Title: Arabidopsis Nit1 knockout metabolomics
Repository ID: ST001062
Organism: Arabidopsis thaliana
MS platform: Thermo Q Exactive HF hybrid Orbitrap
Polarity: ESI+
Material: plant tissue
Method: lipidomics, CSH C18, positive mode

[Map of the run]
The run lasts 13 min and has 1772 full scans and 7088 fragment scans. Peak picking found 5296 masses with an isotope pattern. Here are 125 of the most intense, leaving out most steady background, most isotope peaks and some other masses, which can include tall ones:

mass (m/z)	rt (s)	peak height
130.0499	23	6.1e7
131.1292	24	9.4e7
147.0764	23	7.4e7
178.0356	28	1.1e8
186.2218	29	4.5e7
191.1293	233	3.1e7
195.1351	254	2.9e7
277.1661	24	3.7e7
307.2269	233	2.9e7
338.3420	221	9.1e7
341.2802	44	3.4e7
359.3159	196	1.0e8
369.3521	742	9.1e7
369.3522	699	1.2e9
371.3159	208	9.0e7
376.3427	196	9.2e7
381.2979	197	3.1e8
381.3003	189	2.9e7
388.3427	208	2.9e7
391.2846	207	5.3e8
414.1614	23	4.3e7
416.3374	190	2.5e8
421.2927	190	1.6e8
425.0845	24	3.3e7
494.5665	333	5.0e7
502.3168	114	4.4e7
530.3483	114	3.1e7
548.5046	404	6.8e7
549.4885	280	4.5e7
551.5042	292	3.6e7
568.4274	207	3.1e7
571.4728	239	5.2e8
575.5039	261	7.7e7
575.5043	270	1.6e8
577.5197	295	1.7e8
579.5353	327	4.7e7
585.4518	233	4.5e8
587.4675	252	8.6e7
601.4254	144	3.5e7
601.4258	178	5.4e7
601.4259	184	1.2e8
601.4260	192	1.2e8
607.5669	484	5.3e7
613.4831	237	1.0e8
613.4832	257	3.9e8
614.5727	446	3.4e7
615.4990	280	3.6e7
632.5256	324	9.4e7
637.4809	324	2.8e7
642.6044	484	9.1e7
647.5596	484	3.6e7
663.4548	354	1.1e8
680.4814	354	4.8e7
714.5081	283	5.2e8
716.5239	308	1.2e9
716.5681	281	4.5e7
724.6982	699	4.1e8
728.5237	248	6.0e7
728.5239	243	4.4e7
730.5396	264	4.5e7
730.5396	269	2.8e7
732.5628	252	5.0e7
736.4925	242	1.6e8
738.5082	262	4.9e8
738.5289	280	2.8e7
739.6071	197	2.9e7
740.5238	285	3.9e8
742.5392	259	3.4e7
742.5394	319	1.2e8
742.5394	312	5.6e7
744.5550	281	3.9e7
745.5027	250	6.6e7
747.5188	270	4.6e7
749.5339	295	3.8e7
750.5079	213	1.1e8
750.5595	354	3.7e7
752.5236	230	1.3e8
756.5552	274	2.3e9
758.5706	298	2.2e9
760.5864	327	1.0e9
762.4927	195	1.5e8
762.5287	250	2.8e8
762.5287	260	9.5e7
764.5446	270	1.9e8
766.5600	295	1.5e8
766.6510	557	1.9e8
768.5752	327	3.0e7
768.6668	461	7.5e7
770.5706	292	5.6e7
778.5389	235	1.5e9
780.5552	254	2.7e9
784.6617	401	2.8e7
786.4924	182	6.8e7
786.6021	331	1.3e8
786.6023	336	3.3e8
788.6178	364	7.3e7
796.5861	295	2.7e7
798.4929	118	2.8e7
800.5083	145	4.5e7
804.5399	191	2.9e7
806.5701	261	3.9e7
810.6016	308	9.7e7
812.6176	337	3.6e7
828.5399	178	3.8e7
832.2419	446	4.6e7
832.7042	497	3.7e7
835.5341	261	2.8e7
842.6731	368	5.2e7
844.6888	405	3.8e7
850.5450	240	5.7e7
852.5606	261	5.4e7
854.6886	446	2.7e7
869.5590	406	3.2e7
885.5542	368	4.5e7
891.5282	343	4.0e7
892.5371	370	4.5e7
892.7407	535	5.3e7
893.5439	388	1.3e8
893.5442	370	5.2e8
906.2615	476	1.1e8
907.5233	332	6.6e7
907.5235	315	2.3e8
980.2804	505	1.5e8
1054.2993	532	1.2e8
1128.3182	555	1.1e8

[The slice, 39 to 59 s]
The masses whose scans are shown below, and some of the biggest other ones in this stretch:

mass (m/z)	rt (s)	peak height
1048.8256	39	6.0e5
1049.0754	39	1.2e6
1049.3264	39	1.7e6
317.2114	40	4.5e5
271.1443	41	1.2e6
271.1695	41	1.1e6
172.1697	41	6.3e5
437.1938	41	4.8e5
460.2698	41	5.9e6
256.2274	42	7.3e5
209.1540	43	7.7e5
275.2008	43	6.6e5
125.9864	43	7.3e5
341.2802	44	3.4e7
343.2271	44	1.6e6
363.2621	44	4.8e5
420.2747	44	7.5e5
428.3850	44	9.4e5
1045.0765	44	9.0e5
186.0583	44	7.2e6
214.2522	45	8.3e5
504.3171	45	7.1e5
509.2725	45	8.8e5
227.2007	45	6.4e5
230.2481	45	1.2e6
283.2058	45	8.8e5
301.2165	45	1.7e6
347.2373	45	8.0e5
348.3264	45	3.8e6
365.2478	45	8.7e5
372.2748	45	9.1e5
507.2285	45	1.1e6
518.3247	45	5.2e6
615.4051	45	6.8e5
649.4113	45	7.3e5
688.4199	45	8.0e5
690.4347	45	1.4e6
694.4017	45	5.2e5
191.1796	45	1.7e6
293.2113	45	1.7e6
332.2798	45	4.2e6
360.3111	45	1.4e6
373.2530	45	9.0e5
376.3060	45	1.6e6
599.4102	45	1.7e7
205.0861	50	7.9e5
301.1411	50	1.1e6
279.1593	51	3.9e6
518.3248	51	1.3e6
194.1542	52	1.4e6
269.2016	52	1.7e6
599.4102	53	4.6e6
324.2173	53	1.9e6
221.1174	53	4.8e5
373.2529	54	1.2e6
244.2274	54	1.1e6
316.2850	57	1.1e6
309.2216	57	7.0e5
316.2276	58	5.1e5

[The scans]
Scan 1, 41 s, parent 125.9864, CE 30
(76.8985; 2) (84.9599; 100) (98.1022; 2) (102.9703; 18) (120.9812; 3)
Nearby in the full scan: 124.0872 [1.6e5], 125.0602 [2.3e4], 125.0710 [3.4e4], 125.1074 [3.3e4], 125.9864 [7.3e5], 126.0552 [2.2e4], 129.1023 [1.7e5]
Probably not a sample metabolite as such: calcium adduct ion, CaC3H4NO2+. Confidence 0.65.

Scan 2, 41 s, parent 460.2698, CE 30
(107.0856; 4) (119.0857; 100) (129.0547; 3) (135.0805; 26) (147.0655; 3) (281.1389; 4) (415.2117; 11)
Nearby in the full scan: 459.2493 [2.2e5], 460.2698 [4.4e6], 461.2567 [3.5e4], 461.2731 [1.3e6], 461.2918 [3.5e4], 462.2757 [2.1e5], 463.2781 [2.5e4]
Best ion formula, uncertain: C26H38NO6+. A better scan would help confirm this. Confidence 0.80.
Peak formulas, by exact mass:
- m/z 415.2117 C24H31O6+
- m/z 281.1389 C15H21O5+
- m/z 135.0805 C9H11O+
- m/z 119.0857 C9H11+
- m/z 107.0856 C8H11+

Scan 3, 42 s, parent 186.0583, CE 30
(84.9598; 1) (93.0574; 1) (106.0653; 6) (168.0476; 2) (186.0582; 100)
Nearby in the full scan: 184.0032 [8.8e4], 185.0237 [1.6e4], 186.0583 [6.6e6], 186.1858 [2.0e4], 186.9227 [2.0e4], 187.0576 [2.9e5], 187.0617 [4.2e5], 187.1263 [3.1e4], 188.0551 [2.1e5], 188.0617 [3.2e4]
Best ion formula, uncertain: C8H12NO2S+. Confidence 0.62.
Peak formulas, by exact mass:
- m/z 186.0582 C8H12NO2S+ (precursor)
- m/z 168.0476 C8H10NOS+
- m/z 106.0653 C7H8N+
- m/z 93.0574 C6H7N+•

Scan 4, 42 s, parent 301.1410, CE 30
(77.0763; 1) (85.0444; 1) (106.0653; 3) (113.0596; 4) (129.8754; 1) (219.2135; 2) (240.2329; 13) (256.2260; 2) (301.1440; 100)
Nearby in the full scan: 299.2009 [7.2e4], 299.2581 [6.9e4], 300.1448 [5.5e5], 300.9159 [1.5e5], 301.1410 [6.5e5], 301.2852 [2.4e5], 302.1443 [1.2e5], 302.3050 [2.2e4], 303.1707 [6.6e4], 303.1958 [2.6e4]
Fragments with one fitting formula: 113.0596 C6H9O2+, 106.0653 C7H8N+.

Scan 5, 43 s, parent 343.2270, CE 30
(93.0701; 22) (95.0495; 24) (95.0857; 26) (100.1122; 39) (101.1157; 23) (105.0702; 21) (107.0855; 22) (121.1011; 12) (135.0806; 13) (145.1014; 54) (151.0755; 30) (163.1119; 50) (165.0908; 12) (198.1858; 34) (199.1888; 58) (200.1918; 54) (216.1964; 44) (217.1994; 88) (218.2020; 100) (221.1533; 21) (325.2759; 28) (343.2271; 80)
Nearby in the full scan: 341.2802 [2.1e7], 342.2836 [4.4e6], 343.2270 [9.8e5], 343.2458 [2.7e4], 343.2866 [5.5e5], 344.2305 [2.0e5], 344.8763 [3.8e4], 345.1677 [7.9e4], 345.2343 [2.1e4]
Best ion formula, uncertain: C22H31O3+.

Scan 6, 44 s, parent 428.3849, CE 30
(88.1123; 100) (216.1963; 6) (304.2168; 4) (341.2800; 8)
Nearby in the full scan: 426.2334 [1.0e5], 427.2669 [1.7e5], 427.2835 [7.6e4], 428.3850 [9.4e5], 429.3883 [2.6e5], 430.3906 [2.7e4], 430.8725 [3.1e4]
Ranked ion formulas (unconfirmed): C24H50N3O3+, score 0.79. If right, neutral C24H49N3O3, [M+H]+. If C24H50N3O3+: fragments: 341.2800 C19H37N2O3+, 216.1963 C12H26NO2+, 88.1123 C5H14N+.

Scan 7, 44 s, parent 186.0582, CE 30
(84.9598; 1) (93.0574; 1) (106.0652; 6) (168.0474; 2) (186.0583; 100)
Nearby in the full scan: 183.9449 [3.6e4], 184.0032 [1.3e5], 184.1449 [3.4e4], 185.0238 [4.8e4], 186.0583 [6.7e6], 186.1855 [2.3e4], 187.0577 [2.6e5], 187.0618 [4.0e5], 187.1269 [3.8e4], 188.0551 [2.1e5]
Best ion formula, uncertain: C8H12NO2S+. This spectrum alone may not be enough to confirm it. Confidence 0.59.
Peak formulas, by exact mass:
- m/z 186.0583 C8H12NO2S+ (precursor)
- m/z 168.0474 C8H10NOS+
- m/z 106.0652 C7H8N+
- m/z 93.0574 C6H7N+•

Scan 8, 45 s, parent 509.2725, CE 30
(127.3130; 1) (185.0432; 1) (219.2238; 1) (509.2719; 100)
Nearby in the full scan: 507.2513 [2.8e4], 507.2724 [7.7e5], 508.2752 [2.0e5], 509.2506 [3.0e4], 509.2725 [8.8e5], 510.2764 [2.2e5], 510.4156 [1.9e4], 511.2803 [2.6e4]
Best ion formula, uncertain: C25H42NaO9+. A better scan would help confirm this.

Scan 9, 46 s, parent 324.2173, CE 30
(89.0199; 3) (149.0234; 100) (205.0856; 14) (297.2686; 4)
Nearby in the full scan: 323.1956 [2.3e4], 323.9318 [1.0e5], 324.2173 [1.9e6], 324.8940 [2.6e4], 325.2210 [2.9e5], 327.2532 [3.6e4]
Tentatively Dipentyl phthalate, CCCCCOC(=O)c1ccccc1C(=O)OCCCCC or a related isomer (C18H26O4, [M+NH4]+). Confidence 0.52.
Possible structures for C18H26O4 [M+NH4]+ (probability):
- Dipentyl phthalate, CCCCCOC(=O)c1ccccc1C(=O)OCCCCC (10%)
- none of these (90%)
Peak formulas, by exact mass:
- m/z 149.0234 C8H5O3+

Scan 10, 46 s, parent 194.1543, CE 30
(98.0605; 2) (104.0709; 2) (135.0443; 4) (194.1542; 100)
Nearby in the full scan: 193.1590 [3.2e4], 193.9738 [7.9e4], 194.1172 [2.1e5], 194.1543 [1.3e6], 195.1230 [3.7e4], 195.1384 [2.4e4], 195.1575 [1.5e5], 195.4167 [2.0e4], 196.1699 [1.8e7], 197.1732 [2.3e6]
Best ion formula, uncertain: C12H20NO+. This ion alone may not settle the call.

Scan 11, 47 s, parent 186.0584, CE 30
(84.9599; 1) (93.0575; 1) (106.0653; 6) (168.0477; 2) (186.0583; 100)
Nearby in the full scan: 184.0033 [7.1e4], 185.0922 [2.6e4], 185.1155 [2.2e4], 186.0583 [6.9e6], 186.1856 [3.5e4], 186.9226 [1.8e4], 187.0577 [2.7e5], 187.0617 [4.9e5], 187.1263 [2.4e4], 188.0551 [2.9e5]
Best ion formula, uncertain: C8H12NO2S+. This spectrum alone may not be enough to confirm it. Confidence 0.75.
Peak formulas, by exact mass:
- m/z 186.0583 C8H12NO2S+ (precursor)
- m/z 168.0477 C8H10NOS+
- m/z 106.0653 C7H8N+
- m/z 93.0575 C6H7N+•

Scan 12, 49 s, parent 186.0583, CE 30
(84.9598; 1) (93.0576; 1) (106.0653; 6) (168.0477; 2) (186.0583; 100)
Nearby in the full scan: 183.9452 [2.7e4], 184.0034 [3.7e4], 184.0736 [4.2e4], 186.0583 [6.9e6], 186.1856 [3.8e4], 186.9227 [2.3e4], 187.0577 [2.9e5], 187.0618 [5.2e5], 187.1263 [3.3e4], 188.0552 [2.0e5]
Best ion formula, uncertain: C8H12NO2S+. This spectrum alone may not be enough to confirm it. Confidence 0.63.
Peak formulas, by exact mass:
- m/z 186.0583 C8H12NO2S+ (precursor)
- m/z 168.0477 C8H10NOS+
- m/z 106.0653 C7H8N+
- m/z 93.0576 C6H7N+•

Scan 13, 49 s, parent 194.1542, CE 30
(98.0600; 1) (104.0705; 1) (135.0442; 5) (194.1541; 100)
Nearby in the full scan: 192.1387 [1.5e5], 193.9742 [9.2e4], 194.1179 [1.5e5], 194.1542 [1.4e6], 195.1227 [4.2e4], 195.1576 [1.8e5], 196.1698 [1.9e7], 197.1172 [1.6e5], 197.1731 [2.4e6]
Best ion formula, uncertain: C12H20NO+. This ion alone may not settle the call.

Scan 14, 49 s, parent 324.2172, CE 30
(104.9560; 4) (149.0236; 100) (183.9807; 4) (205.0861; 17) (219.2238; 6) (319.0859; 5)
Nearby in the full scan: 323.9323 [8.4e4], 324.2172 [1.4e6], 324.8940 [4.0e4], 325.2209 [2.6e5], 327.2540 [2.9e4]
Likely Dipentyl phthalate, CCCCCOC(=O)c1ccccc1C(=O)OCCCCC or a close isomer (C18H26O4, [M+NH4]+). Confidence 0.83. Likely class: Benzene and substituted derivatives.
Peak formulas, by exact mass:
- m/z 149.0236 C8H5O3+

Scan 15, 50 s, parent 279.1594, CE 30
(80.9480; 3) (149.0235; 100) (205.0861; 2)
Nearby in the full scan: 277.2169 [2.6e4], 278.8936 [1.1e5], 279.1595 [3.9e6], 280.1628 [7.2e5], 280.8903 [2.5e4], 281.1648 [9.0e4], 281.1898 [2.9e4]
Tentatively Dibutyl phthalate, CCCCOC(=O)c1ccccc1C(=O)OCCCC or a related isomer (C16H22O4, [M+H]+). Confidence 0.61.
Possible structures for C16H22O4 [M+H]+ (probability):
- Dibutyl phthalate, CCCCOC(=O)c1ccccc1C(=O)OCCCC (48%)
- Diisobutyl phthalate, CC(C)COC(=O)c1ccccc1C(=O)OCC(C)C (6%)
- Octyl hydrogen phthalate, CCCCCCCCOC(=O)c1ccccc1C(=O)O (5%)
- Butyl isobutyl phthalate, CCCCOC(=O)c1ccccc1C(=O)OCC(C)C (3%)
- none of these (38%)
Peak formulas, by exact mass:
- m/z 149.0235 C8H5O3+

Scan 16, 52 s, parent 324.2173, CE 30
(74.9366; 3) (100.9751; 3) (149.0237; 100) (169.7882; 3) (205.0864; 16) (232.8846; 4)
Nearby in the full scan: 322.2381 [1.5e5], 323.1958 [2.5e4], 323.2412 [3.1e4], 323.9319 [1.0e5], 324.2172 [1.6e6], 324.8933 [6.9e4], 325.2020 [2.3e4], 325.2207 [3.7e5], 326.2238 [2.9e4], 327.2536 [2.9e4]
Best ion formula, uncertain: C18H30NO4+. Confidence 0.73.
Peak formulas, by exact mass:
- m/z 149.0237 C8H5O3+

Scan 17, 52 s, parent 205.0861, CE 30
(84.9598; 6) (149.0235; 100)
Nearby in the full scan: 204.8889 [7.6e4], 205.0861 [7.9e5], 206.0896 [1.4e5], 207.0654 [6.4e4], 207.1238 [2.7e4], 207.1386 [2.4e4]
Composition C12H13O3+; not identified further. May be an in-source fragment. Confidence 1.00.
Peak formulas, by exact mass:
- m/z 149.0235 C8H5O3+

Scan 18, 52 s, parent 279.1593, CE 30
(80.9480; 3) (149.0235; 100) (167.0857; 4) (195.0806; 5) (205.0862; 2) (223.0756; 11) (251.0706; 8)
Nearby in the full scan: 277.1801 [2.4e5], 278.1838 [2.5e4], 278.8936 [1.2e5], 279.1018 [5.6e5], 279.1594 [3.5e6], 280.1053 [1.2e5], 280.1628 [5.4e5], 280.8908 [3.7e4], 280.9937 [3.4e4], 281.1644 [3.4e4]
Likely formula C16H22O4 ([M+H]+, ion C16H23O4+). Confidence 0.95. Likely class: Benzene and substituted derivatives.
Possible structures for C16H22O4 [M+H]+ (probability):
- Dibutyl phthalate, CCCCOC(=O)c1ccccc1C(=O)OCCCC (49%)
- Diisobutyl phthalate, CC(C)COC(=O)c1ccccc1C(=O)OCC(C)C (4%)
- none of these (47%)
Peak formulas, by exact mass:
- m/z 195.0806 C14H11O+
- m/z 149.0235 C8H5O3+

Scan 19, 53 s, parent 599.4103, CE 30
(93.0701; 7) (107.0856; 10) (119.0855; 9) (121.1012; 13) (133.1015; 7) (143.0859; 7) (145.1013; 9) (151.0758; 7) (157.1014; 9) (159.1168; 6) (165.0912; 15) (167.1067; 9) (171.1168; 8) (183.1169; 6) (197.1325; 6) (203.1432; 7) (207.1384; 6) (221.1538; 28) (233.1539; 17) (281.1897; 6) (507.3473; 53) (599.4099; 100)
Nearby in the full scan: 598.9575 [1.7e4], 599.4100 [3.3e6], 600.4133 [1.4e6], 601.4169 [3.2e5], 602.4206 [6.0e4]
Composition C40H55O4+; not identified further. Confidence 0.99. Likely class: Prenol lipids.
Peak formulas, by exact mass:
- m/z 599.4099 C40H55O4+ (precursor)
- m/z 507.3473 C33H47O4+
- m/z 281.1897 C20H25O+
- m/z 233.1539 C15H21O2+
- m/z 221.1538 C14H21O2+
- m/z 207.1384 C13H19O2+
- m/z 203.1432 C14H19O+
- m/z 197.1325 C15H17+
- m/z 183.1169 C14H15+
- m/z 171.1168 C13H15+
- m/z 167.1067 C10H15O2+
- m/z 165.0912 C10H13O2+
- m/z 159.1168 C12H15+
- m/z 157.1014 C12H13+
- m/z 151.0758 C9H11O2+
- m/z 145.1013 C11H13+
- m/z 143.0859 C11H11+
- m/z 133.1015 C10H13+
- m/z 121.1012 C9H13+
- m/z 119.0855 C9H11+
- m/z 107.0856 C8H11+
- m/z 93.0701 C7H9+

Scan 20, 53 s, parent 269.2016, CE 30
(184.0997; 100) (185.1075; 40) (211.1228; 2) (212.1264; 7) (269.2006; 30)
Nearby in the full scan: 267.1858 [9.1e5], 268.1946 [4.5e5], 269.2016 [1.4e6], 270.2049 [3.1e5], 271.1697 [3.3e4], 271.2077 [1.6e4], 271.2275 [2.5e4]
6PPD, CC(C)CC(C)Nc1ccc(Nc2ccccc2)cc1; C18H24N2, [M+H]+. No standard was run. Confidence 0.97. Likely class: Organonitrogen compounds.
Possible structures for C18H24N2 [M+H]+ (probability):
- 6PPD, CC(C)CC(C)Nc1ccc(Nc2ccccc2)cc1 (97%)
- none of these (3%)
Peak formulas, by exact mass:
- m/z 269.2006 C18H25N2+ (precursor)
- m/z 185.1075 C12H13N2+
- m/z 184.0997 C12H12N2+•

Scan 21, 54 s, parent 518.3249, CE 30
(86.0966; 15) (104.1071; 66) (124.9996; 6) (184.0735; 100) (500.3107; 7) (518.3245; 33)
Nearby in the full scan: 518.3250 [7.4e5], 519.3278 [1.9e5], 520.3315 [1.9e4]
[M+H]+ of LPC 18:3, C26H48NO7P (rule-based lipid annotation). Double-bond position and branching are not determined.
Peak formulas, by exact mass:
- m/z 518.3245 C26H49NO7P+ (precursor)
- m/z 184.0735 C5H15NO4P+
- m/z 124.9996 C2H6O4P+
- m/z 104.1071 C5H14NO+
- m/z 86.0966 C5H12N+

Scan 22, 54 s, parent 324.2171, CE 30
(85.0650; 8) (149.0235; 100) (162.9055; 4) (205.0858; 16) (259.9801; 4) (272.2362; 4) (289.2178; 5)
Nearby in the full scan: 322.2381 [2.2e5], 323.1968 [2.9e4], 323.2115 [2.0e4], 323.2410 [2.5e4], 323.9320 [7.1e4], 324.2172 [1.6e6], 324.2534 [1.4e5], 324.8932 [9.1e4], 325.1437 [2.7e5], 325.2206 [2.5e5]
Composition C18H30NO4+; not identified further. Confidence 0.99. Likely class: Benzene and substituted derivatives.
Peak formulas, by exact mass:
- m/z 149.0235 C8H5O3+
- m/z 85.0650 C5H9O+

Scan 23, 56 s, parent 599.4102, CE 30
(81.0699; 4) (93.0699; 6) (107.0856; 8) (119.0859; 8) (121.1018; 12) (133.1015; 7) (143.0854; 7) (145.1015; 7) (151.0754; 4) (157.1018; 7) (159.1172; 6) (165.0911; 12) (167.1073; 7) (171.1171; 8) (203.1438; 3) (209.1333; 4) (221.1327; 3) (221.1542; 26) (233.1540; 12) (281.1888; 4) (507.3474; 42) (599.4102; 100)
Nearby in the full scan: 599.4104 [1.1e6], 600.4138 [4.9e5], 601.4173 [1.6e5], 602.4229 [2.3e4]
Composition C40H55O4+; not identified further. Confidence 0.99. Likely class: Prenol lipids.
Peak formulas, by exact mass:
- m/z 599.4102 C40H55O4+ (precursor)
- m/z 507.3474 C33H47O4+
- m/z 233.1540 C15H21O2+
- m/z 221.1542 C14H21O2+
- m/z 221.1327 C17H17+
- m/z 209.1333 C16H17+
- m/z 203.1438 C14H19O+
- m/z 171.1171 C13H15+
- m/z 167.1073 C10H15O2+
- m/z 165.0911 C10H13O2+
- m/z 159.1172 C12H15+
- m/z 157.1018 C12H13+
- m/z 151.0754 C9H11O2+
- m/z 145.1015 C11H13+
- m/z 143.0854 C11H11+
- m/z 133.1015 C10H13+
- m/z 121.1018 C9H13+
- m/z 119.0859 C9H11+
- m/z 107.0856 C8H11+
- m/z 93.0699 C7H9+
- m/z 81.0699 C6H9+

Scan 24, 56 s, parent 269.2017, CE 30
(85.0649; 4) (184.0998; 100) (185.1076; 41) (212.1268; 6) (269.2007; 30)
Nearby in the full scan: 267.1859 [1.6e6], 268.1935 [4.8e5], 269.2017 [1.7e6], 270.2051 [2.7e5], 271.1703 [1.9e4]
6PPD, CC(C)CC(C)Nc1ccc(Nc2ccccc2)cc1; C18H24N2, [M+H]+. No standard was run. Confidence 0.96. Likely class: Organonitrogen compounds.
Possible structures for C18H24N2 [M+H]+ (probability):
- 6PPD, CC(C)CC(C)Nc1ccc(Nc2ccccc2)cc1 (96%)
- none of these (4%)
Peak formulas, by exact mass:
- m/z 269.2007 C18H25N2+ (precursor)
- m/z 185.1076 C12H13N2+
- m/z 184.0998 C12H12N2+•

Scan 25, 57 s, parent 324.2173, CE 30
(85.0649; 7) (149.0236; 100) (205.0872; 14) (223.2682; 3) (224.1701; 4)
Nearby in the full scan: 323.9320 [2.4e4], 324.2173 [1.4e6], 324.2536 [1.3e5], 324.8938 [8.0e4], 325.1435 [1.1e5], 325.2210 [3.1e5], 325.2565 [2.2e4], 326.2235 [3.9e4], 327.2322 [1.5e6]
Composition C18H30NO4+; not identified further. Confidence 0.99. Likely class: Benzene and substituted derivatives.
Peak formulas, by exact mass:
- m/z 149.0236 C8H5O3+
- m/z 85.0649 C5H9O+

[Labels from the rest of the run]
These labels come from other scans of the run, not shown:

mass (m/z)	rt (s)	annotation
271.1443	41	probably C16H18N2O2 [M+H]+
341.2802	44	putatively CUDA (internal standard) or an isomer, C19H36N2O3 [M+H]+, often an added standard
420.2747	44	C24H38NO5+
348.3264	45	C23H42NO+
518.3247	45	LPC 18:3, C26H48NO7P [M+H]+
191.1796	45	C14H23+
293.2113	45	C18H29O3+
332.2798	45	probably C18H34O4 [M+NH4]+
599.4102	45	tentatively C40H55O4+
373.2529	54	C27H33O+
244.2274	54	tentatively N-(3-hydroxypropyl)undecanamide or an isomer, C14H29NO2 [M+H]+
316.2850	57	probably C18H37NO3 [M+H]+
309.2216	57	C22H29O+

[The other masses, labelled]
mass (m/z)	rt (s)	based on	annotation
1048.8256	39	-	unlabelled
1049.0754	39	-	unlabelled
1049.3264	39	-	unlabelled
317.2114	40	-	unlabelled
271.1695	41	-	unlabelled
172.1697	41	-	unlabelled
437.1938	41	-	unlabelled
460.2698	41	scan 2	tentatively C26H38NO6+
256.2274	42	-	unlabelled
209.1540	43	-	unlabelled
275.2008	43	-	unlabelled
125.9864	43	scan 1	probably a calcium adduct ion
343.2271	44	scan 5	tentatively C22H31O3+
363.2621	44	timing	probably [M+Na]+ of the molecule that gives 341.2802 (putatively CUDA (internal standard) or an isomer), often an added standard
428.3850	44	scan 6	unlabelled
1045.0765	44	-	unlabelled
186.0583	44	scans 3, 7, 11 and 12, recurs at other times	tentatively C8H12NO2S+ (perhaps background, or a peak's tail)
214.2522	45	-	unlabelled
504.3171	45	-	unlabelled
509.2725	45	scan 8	tentatively C25H42NaO9+
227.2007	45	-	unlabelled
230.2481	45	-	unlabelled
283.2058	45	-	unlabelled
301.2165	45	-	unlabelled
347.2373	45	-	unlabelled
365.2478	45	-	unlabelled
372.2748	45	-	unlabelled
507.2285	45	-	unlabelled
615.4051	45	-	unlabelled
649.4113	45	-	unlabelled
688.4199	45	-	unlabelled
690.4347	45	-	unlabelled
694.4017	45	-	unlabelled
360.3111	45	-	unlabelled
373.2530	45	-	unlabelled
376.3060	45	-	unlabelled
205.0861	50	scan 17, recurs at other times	C12H13O3+ (perhaps background, or a peak's tail)
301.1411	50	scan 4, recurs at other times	unlabelled (perhaps background, or a peak's tail)
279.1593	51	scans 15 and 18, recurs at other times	tentatively Dibutyl phthalate or an isomer, C16H22O4 [M+H]+, usually a lab contaminant (perhaps background, or a peak's tail)
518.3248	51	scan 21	LPC 18:3, C26H48NO7P [M+H]+
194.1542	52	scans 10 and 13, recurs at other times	tentatively C12H20NO+ (perhaps background, or a peak's tail)
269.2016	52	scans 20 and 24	6PPD, C18H24N2 [M+H]+, usually a lab contaminant
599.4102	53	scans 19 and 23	C40H55O4+
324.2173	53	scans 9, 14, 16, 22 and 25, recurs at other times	likely Dipentyl phthalate or an isomer, C18H26O4 [M+NH4]+, usually a lab contaminant (perhaps background, or a peak's tail)
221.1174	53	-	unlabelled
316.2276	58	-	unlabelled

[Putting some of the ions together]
- At 44 s, 2 masses probably come from one molecule, putatively CUDA (internal standard) or an isomer (C19H36N2O3), often an added standard: 341.2802 [M+H]+ and 363.2621 [M+Na]+.